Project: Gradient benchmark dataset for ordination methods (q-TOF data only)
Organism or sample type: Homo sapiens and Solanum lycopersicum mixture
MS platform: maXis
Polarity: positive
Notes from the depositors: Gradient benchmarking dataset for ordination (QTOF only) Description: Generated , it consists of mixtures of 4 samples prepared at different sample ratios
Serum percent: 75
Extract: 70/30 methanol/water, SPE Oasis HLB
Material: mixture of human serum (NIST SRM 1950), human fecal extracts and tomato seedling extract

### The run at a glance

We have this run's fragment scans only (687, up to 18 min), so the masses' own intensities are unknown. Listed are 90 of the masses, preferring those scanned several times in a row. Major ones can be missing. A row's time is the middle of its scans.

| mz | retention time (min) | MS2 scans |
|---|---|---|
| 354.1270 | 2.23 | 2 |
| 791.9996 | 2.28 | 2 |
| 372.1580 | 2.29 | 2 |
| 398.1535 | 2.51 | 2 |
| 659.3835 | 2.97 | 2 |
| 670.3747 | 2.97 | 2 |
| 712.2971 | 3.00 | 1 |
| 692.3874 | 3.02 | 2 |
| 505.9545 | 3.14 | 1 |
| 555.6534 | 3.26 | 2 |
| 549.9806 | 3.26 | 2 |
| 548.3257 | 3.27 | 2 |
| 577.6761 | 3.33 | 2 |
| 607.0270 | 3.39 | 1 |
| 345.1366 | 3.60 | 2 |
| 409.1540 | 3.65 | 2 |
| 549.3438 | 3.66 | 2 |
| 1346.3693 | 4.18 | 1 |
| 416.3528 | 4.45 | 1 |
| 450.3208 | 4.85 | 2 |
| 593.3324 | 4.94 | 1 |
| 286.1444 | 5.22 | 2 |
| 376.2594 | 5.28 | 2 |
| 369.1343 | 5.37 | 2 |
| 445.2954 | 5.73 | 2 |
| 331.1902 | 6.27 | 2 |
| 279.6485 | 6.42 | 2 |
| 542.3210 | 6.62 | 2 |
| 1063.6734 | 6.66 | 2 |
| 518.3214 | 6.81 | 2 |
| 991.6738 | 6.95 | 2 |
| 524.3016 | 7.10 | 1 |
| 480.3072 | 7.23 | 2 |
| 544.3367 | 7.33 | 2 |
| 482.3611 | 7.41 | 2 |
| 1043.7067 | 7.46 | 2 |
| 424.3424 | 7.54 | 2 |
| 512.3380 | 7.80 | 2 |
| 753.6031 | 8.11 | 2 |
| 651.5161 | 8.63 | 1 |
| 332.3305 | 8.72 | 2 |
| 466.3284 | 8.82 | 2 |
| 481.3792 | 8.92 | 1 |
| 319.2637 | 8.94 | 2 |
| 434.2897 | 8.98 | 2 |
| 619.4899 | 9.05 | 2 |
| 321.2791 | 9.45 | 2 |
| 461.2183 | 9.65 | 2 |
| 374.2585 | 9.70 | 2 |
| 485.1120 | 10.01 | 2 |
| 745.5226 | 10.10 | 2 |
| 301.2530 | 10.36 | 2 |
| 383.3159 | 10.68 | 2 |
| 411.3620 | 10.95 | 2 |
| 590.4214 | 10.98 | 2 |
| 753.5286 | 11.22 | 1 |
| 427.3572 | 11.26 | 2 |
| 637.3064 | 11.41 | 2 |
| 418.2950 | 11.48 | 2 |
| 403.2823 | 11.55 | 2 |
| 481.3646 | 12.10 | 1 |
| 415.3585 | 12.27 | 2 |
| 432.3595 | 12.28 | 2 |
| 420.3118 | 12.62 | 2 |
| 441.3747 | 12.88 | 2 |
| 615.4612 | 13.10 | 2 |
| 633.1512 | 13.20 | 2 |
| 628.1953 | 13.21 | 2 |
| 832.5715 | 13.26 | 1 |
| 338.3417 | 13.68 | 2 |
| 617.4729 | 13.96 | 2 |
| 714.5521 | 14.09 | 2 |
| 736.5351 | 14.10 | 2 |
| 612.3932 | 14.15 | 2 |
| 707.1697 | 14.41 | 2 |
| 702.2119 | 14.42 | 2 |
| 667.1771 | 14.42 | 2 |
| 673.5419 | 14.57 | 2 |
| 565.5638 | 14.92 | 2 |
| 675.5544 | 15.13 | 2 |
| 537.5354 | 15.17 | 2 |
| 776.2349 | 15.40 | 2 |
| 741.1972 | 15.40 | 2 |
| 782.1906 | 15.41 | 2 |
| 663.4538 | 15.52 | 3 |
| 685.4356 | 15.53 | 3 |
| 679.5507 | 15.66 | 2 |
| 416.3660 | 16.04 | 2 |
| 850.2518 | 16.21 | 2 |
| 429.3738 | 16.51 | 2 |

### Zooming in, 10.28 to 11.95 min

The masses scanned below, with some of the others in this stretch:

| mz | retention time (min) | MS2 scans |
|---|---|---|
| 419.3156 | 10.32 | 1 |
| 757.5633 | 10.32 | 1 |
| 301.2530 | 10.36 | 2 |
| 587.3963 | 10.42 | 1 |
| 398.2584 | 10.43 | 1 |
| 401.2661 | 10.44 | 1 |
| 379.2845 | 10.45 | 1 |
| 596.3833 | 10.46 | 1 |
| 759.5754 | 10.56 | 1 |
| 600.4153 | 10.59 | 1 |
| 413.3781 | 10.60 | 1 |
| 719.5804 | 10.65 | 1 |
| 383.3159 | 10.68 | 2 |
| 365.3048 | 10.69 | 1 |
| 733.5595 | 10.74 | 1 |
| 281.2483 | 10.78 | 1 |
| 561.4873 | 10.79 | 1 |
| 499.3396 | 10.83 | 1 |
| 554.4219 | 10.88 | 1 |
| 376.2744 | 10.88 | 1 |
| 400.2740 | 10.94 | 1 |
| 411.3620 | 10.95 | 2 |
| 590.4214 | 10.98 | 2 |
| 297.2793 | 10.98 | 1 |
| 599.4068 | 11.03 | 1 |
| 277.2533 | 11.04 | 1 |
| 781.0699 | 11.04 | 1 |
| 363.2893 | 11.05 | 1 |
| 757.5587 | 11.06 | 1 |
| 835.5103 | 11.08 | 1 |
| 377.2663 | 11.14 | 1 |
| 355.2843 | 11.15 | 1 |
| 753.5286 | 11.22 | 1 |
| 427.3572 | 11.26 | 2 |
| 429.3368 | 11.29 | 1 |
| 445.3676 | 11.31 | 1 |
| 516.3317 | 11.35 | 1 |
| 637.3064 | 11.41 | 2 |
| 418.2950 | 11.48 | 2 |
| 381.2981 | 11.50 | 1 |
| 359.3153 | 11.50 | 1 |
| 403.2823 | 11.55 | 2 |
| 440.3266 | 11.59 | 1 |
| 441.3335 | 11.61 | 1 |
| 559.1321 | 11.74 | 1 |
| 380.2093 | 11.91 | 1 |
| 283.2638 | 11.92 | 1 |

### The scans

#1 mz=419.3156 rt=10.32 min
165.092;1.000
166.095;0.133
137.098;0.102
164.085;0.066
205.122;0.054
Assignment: Likely formula C26H42O4 ([M+H]+, ion C26H43O4+). (p = 0.76).
Peaks:
  137.098 C9H13O+
  165.092 C10H13O2+
  205.122 C13H17O2+
Candidates for C26H42O4 [M+H]+, with the chance of each:
  11'-Carboxy-alpha-chromanol, Cc1c(C)c2c(c(C)c1O)CCC(C)(CCCC(C)CCCC(C)CCC(=O)O)O2, p=50%
  CCCCCCOCCCCCCC(=O)C1(C)CCc2c(C)c(O)c(C)c(C)c2O1, p=3%
  none of these, p=47%

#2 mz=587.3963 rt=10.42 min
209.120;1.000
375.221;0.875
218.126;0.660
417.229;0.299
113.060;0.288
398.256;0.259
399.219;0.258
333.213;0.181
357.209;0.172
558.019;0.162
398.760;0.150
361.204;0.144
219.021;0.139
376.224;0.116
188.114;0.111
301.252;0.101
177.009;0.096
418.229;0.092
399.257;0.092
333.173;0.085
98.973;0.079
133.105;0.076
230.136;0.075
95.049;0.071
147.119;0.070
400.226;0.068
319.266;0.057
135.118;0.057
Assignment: By mass alone: 147.119 C11H15+, 135.118 C10H15+.

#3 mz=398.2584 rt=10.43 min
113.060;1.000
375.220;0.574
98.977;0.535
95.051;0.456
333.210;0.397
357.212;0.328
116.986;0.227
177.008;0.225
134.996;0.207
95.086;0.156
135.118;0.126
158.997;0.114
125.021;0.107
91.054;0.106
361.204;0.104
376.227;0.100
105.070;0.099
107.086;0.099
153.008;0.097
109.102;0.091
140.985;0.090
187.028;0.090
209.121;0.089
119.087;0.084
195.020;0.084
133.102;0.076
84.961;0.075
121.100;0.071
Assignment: By mass alone: 135.118 C10H15+, 133.102 C10H13+, 119.087 C9H11+, 109.102 C8H13+, 107.086 C8H11+, 105.070 C8H9+, 95.086 C7H11+, 95.051 C6H7O+, 91.054 C7H7+.

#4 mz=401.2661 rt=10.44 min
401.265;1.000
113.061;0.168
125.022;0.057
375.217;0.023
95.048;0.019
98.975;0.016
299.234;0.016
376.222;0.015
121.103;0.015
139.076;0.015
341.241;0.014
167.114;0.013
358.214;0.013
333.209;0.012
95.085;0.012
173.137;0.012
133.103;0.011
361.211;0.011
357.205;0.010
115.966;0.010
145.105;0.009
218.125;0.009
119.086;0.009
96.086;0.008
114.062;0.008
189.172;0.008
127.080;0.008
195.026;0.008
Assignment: Likely formula C23H38O4 ([M+Na]+, ion C23H38NaO4+). (p = 0.87).
Peaks:
  95.048 C4H8NaO+
  113.061 C6H9O2+
  119.086 C9H11+
  121.103 C9H13+
  125.022 C4H6NaO3+
  139.076 C8H11O2+
  357.205 C20H30NaO4+
  401.265 C23H38NaO4+ (precursor)
Candidates for C23H38O4 [M+Na]+, with the chance of each:
  Persenone A, CCCCCC=CCC=CCCCCCC=CC(=O)CC(O)COC(C)=O, p=7%
  CCC=CC=CC=CCCCCCCCCC1(C)CC(C)(CC(=O)O)OO1, p=6%
  none of these, p=87%

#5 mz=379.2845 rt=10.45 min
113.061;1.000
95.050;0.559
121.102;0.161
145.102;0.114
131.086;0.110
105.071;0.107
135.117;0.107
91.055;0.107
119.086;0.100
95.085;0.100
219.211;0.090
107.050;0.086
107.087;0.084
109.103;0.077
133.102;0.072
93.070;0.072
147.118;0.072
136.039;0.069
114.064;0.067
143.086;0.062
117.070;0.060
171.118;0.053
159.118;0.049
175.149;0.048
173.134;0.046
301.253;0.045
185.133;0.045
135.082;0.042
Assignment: Appears at about the same time as scan 4, and the two masses fit one molecule, C23H38O4, as [M+Na]+ there and [M+H]+ here. So this ion is probably C23H39O4+.
Peaks:
  91.055 C7H7+
  93.070 C7H9+
  95.050 C6H7O+
  95.085 C7H11+
  105.071 C8H9+
  107.050 C7H7O+
  107.087 C8H11+
  109.103 C8H13+
  113.061 C6H9O2+
  117.070 C9H9+
  119.086 C9H11+
  121.102 C9H13+
  131.086 C10H11+
  133.102 C10H13+
  135.082 C9H11O+
  135.117 C10H15+
  143.086 C11H11+
  145.102 C11H13+
  147.118 C11H15+
  159.118 C12H15+
  171.118 C13H15+
  173.134 C13H17+
  175.149 C13H19+
  185.133 C14H17+
  219.211 C16H27+
  301.253 C21H33O+
Candidates for C23H38O4 [M+H]+, with the chance of each:
  Persenone A, CCCCCC=CCC=CCCCCCC=CC(=O)CC(O)COC(C)=O, p=49%
  none of these, p=51%

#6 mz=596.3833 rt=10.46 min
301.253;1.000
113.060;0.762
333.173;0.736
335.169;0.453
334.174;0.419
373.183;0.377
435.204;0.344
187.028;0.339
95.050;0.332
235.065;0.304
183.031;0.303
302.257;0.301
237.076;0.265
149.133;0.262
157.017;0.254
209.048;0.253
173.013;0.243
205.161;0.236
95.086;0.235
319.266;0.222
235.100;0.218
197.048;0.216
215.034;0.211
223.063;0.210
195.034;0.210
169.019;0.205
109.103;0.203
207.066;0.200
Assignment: By mass alone: 109.103 C8H13+, 95.086 C7H11+, 95.050 C6H7O+.

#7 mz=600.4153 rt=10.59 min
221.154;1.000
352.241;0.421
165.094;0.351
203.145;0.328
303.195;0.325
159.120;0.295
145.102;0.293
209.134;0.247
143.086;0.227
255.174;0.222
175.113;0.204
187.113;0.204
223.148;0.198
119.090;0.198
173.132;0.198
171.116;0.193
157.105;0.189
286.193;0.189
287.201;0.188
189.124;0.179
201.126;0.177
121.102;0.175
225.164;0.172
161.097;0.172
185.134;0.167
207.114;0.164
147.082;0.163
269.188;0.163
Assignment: By mass alone: 145.102 C11H13+, 143.086 C11H11+, 121.102 C9H13+.

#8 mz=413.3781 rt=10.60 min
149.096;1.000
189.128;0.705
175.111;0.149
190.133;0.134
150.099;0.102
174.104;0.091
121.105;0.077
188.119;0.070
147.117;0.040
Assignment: Tentatively alpha-Tocopherol, Cc1c(C)c2c(c(C)c1O)CCC(C)(CCCC(C)CCCC(C)CCCC(C)C)O2 or a related isomer (C29H50O2, [M+H-H2O]+). (p = 0.60). Class: Prenol lipids.
Peaks:
  147.117 C11H15+
  149.096 C10H13O+
  175.111 C12H15O+
  189.128 C13H17O+

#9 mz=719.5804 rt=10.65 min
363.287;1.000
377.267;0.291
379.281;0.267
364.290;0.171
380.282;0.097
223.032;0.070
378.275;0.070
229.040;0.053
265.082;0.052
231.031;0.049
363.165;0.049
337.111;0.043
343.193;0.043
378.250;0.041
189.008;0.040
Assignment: Ranked ion formulas (unconfirmed): C39H79N2O9+, score 0.12.

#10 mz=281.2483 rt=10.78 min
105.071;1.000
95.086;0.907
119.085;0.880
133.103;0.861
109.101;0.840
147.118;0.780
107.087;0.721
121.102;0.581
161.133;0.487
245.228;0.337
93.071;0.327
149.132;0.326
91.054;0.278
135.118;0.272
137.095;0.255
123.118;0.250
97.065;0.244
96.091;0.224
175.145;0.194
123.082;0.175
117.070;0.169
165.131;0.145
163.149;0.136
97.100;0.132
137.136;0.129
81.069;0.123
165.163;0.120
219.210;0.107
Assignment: Likely formula C18H32O2 ([M+H]+, ion C18H33O2+). (p = 0.77).
Peaks:
  91.054 C7H7+
  93.071 C7H9+
  95.086 C7H11+
  97.065 C6H9O+
  105.071 C8H9+
  107.087 C8H11+
  109.101 C8H13+
  117.070 C9H9+
  119.085 C9H11+
  121.102 C9H13+
  123.082 C8H11O+
  123.118 C9H15+
  133.103 C10H13+
  135.118 C10H15+
  147.118 C11H15+
  163.149 C12H19+
  219.210 C16H27+
  245.228 C18H29+

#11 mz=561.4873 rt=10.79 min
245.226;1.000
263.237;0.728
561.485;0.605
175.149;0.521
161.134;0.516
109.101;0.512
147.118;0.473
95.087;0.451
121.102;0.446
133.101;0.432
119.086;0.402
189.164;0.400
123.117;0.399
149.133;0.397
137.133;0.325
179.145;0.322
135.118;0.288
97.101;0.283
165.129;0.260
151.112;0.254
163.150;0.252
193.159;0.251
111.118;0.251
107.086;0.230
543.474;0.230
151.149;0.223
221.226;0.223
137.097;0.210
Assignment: Comes out with scan 10, and together they fit one molecule, C18H32O2, as [M+H]+ there and [2M+H]+ here. So this ion is probably C36H65O4+.
Peaks:
  147.118 C11H15+
  149.133 C11H17+
  151.112 C10H15O+
  151.149 C11H19+
  161.134 C12H17+
  163.150 C12H19+
  165.129 C11H17O+
  175.149 C13H19+
  179.145 C12H19O+
  189.164 C14H21+
  193.159 C13H21O+
  221.226 C16H29+
  245.226 C18H29+
  263.237 C18H31O+
  561.485 C36H65O4+ (precursor)

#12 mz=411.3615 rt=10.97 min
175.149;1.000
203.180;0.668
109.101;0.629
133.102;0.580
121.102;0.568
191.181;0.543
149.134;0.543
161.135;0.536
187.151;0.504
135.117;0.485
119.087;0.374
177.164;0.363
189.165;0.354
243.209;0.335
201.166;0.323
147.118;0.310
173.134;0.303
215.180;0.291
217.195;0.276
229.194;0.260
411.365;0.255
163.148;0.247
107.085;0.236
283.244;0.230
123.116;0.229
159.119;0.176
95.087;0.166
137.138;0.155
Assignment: Ion formula C29H47O+; adduct and structure open. (p = 1.00). Class: Prenol lipids.
Peaks:
  95.087 C7H11+
  107.085 C8H11+
  109.101 C8H13+
  119.087 C9H11+
  121.102 C9H13+
  133.102 C10H13+
  135.117 C10H15+
  147.118 C11H15+
  149.134 C11H17+
  163.148 C12H19+
  173.134 C13H17+
  175.149 C13H19+
  177.164 C13H21+
  189.165 C14H21+
  191.181 C14H23+
  201.166 C15H21+
  203.180 C15H23+
  215.180 C16H23+
  217.195 C16H25+
  283.244 C21H31+
  411.365 C29H47O+ (precursor)

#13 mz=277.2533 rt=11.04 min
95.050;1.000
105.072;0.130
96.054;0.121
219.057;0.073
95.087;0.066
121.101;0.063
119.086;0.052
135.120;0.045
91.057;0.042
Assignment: Ion formula C19H33O+; adduct and structure open. (p = 0.99).
Peaks:
  95.050 C6H7O+
  95.087 C7H11+
  105.072 C8H9+
  119.086 C9H11+
  121.101 C9H13+
Candidates for C19H32O [M+H]+, with the chance of each:
  2-pentadec-14-enylfuran, C=CCCCCCCCCCCCCCc1ccco1, p=11%
  none of these, p=89%

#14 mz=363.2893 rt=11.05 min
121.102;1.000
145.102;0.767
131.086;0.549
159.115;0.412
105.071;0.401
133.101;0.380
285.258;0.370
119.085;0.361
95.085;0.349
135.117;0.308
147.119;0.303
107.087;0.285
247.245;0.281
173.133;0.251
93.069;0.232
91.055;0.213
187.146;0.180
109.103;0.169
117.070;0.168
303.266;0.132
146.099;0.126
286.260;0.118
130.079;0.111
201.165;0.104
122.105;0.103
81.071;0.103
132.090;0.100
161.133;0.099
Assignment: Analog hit: [12-hydroxy-6-(hydroxymethyl)-10-methyl-2-(4-methylpent-3-enyl)dodeca-2,6,10-trienyl] acetate | CC(=O)OCC(=CCCC(=CCCC(C)=CCO)CO)CCC=C(C)C | [M+H-H2O]+ | delta +16.0313 | +CH4. (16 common, 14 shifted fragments) That gives C23H39O3+. Treat the relationship as a lead only.
Peaks:
  81.071 C6H9+
  91.055 C7H7+
  95.085 C7H11+
  105.071 C8H9+
  109.103 C8H13+
  117.070 C9H9+
  119.085 C9H11+
  121.102 C9H13+
  130.079 C10H10+•
  131.086 C10H11+
  133.101 C10H13+
  135.117 C10H15+
  145.102 C11H13+
  161.133 C12H17+
  173.133 C13H17+
  201.165 C15H21+
  285.258 C21H33+

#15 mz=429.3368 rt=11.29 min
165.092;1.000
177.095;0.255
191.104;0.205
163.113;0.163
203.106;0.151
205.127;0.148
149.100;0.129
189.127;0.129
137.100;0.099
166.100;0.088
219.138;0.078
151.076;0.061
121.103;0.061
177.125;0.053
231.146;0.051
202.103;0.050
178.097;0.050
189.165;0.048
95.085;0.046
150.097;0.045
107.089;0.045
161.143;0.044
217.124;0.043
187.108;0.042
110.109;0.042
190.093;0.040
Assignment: Ion formula C28H45O3+; adduct and structure open. (p = 0.95).
Peaks:
  95.085 C7H11+
  121.103 C9H13+
  151.076 C9H11O2+
  163.113 C11H15O+
  165.092 C10H13O2+
  189.165 C14H21+
  217.124 C14H17O2+
  219.138 C14H19O2+

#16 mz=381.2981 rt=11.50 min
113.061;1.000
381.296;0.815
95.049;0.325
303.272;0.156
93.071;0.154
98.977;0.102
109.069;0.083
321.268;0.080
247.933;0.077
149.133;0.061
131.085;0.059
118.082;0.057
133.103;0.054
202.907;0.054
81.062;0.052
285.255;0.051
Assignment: Likely formula C21H42O4 ([M+Na]+, ion C21H42NaO4+). (p = 0.93). Class: Fatty Acyls. This ion alone may not settle the call.
Peaks:
  93.071 C7H9+
  95.049 C6H7O+
  113.061 C6H9O2+
  131.085 C10H11+
  149.133 C11H17+
  303.272 C21H35O+
  381.296 C21H42NaO4+ (precursor)

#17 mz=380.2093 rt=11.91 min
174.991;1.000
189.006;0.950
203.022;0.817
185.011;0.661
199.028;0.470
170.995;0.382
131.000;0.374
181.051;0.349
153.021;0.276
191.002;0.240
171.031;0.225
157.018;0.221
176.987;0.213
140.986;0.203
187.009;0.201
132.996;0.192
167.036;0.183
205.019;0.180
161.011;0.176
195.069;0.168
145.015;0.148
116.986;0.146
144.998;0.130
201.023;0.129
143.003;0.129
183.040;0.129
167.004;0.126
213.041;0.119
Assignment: Reads as metal adduct ion. (p = 0.60)

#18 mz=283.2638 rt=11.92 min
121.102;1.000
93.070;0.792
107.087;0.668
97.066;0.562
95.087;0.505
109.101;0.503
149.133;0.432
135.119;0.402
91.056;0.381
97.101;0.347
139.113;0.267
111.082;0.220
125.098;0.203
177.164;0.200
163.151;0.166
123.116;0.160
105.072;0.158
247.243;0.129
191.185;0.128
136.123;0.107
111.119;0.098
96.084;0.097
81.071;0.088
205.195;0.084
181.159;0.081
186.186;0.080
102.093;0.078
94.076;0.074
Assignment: Likely formula C18H34O2 ([M+H]+, ion C18H35O2+). (p = 0.86). Class: Fatty Acyls.
Peaks:
  81.071 C6H9+
  91.056 C7H7+
  93.070 C7H9+
  95.087 C7H11+
  97.066 C6H9O+
  97.101 C7H13+
  107.087 C8H11+
  109.101 C8H13+
  121.102 C9H13+
  125.098 C8H13O+
  139.113 C9H15O+
  149.133 C11H17+
  181.159 C12H21O+
  205.195 C15H25+
  247.243 C18H31+

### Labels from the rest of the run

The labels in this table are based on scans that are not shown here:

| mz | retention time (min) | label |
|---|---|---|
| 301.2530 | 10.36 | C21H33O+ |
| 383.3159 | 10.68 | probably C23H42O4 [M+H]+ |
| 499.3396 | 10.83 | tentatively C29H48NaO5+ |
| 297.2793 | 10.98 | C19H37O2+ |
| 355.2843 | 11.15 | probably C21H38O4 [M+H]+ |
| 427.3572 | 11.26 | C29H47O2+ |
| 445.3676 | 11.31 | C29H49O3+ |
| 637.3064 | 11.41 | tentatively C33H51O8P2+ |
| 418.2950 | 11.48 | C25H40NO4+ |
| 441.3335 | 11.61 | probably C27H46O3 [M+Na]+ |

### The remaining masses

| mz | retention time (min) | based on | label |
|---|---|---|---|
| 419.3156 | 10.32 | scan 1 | probably C26H42O4 [M+H]+ |
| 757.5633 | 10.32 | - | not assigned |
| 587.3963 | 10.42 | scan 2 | not assigned |
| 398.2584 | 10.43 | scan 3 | not assigned |
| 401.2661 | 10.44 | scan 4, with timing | probably [M+Na]+ of the molecule that gives 379.2845 (C23H38O4) |
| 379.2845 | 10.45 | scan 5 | probably C23H38O4 [M+H]+ |
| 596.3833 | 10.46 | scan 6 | not assigned |
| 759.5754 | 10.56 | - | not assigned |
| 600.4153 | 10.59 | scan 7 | not assigned |
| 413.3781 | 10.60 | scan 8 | tentatively alpha-Tocopherol or an isomer, C29H50O2 [M+H-H2O]+ |
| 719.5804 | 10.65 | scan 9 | not assigned |
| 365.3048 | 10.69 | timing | probably [M+H-H2O]+ of the molecule that gives 383.3159 (C23H42O4) |
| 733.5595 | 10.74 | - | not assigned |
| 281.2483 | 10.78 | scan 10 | probably C18H32O2 [M+H]+ |
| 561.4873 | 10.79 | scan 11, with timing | probably [2M+H]+ of the molecule that gives 281.2483 (C18H32O2) |
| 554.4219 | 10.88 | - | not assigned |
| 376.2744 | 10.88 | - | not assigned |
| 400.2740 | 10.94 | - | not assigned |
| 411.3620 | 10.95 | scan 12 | C29H47O+ |
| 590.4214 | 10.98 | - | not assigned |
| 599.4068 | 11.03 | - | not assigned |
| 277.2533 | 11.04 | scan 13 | C19H33O+ |
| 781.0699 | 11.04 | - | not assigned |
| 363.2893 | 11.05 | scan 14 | C23H39O3+ |
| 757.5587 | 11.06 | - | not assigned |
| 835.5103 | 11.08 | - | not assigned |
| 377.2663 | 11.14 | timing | probably [M+Na]+ of the molecule that gives 355.2843 (C21H38O4) |
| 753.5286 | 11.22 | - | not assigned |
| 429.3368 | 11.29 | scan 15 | C28H45O3+ |
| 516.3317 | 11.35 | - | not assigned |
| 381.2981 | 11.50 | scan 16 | probably C21H42O4 [M+Na]+ |
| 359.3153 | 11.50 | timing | probably [M+H]+ of the molecule that gives 381.2981 (C21H42O4) |
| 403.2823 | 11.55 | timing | probably [M+2Na-H]+ of the molecule that gives 381.2981 (C21H42O4) |
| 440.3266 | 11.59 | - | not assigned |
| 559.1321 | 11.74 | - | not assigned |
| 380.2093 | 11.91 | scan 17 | probably a metal adduct ion |
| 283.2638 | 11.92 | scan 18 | probably C18H34O2 [M+H]+ |

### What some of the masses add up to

- At 10.45 min, 2 masses probably come from one molecule, C23H38O4: 379.2845 [M+H]+ and 401.2661 [M+Na]+.
- At 10.68 min, 2 masses probably come from one molecule, C23H42O4: 383.3159 [M+H]+ and 365.3048 [M+H-H2O]+.
- At 10.78 min, 2 masses probably come from one molecule, C18H32O2: 281.2483 [M+H]+ and 561.4873 [2M+H]+.
- At 11.15 min, 2 masses probably come from one molecule, C21H38O4: 355.2843 [M+H]+ and 377.2663 [M+Na]+.
- At 11.50 min, 3 masses probably come from one molecule, C21H42O4: 381.2981 [M+Na]+, 359.3153 [M+H]+ and 403.2823 [M+2Na-H]+.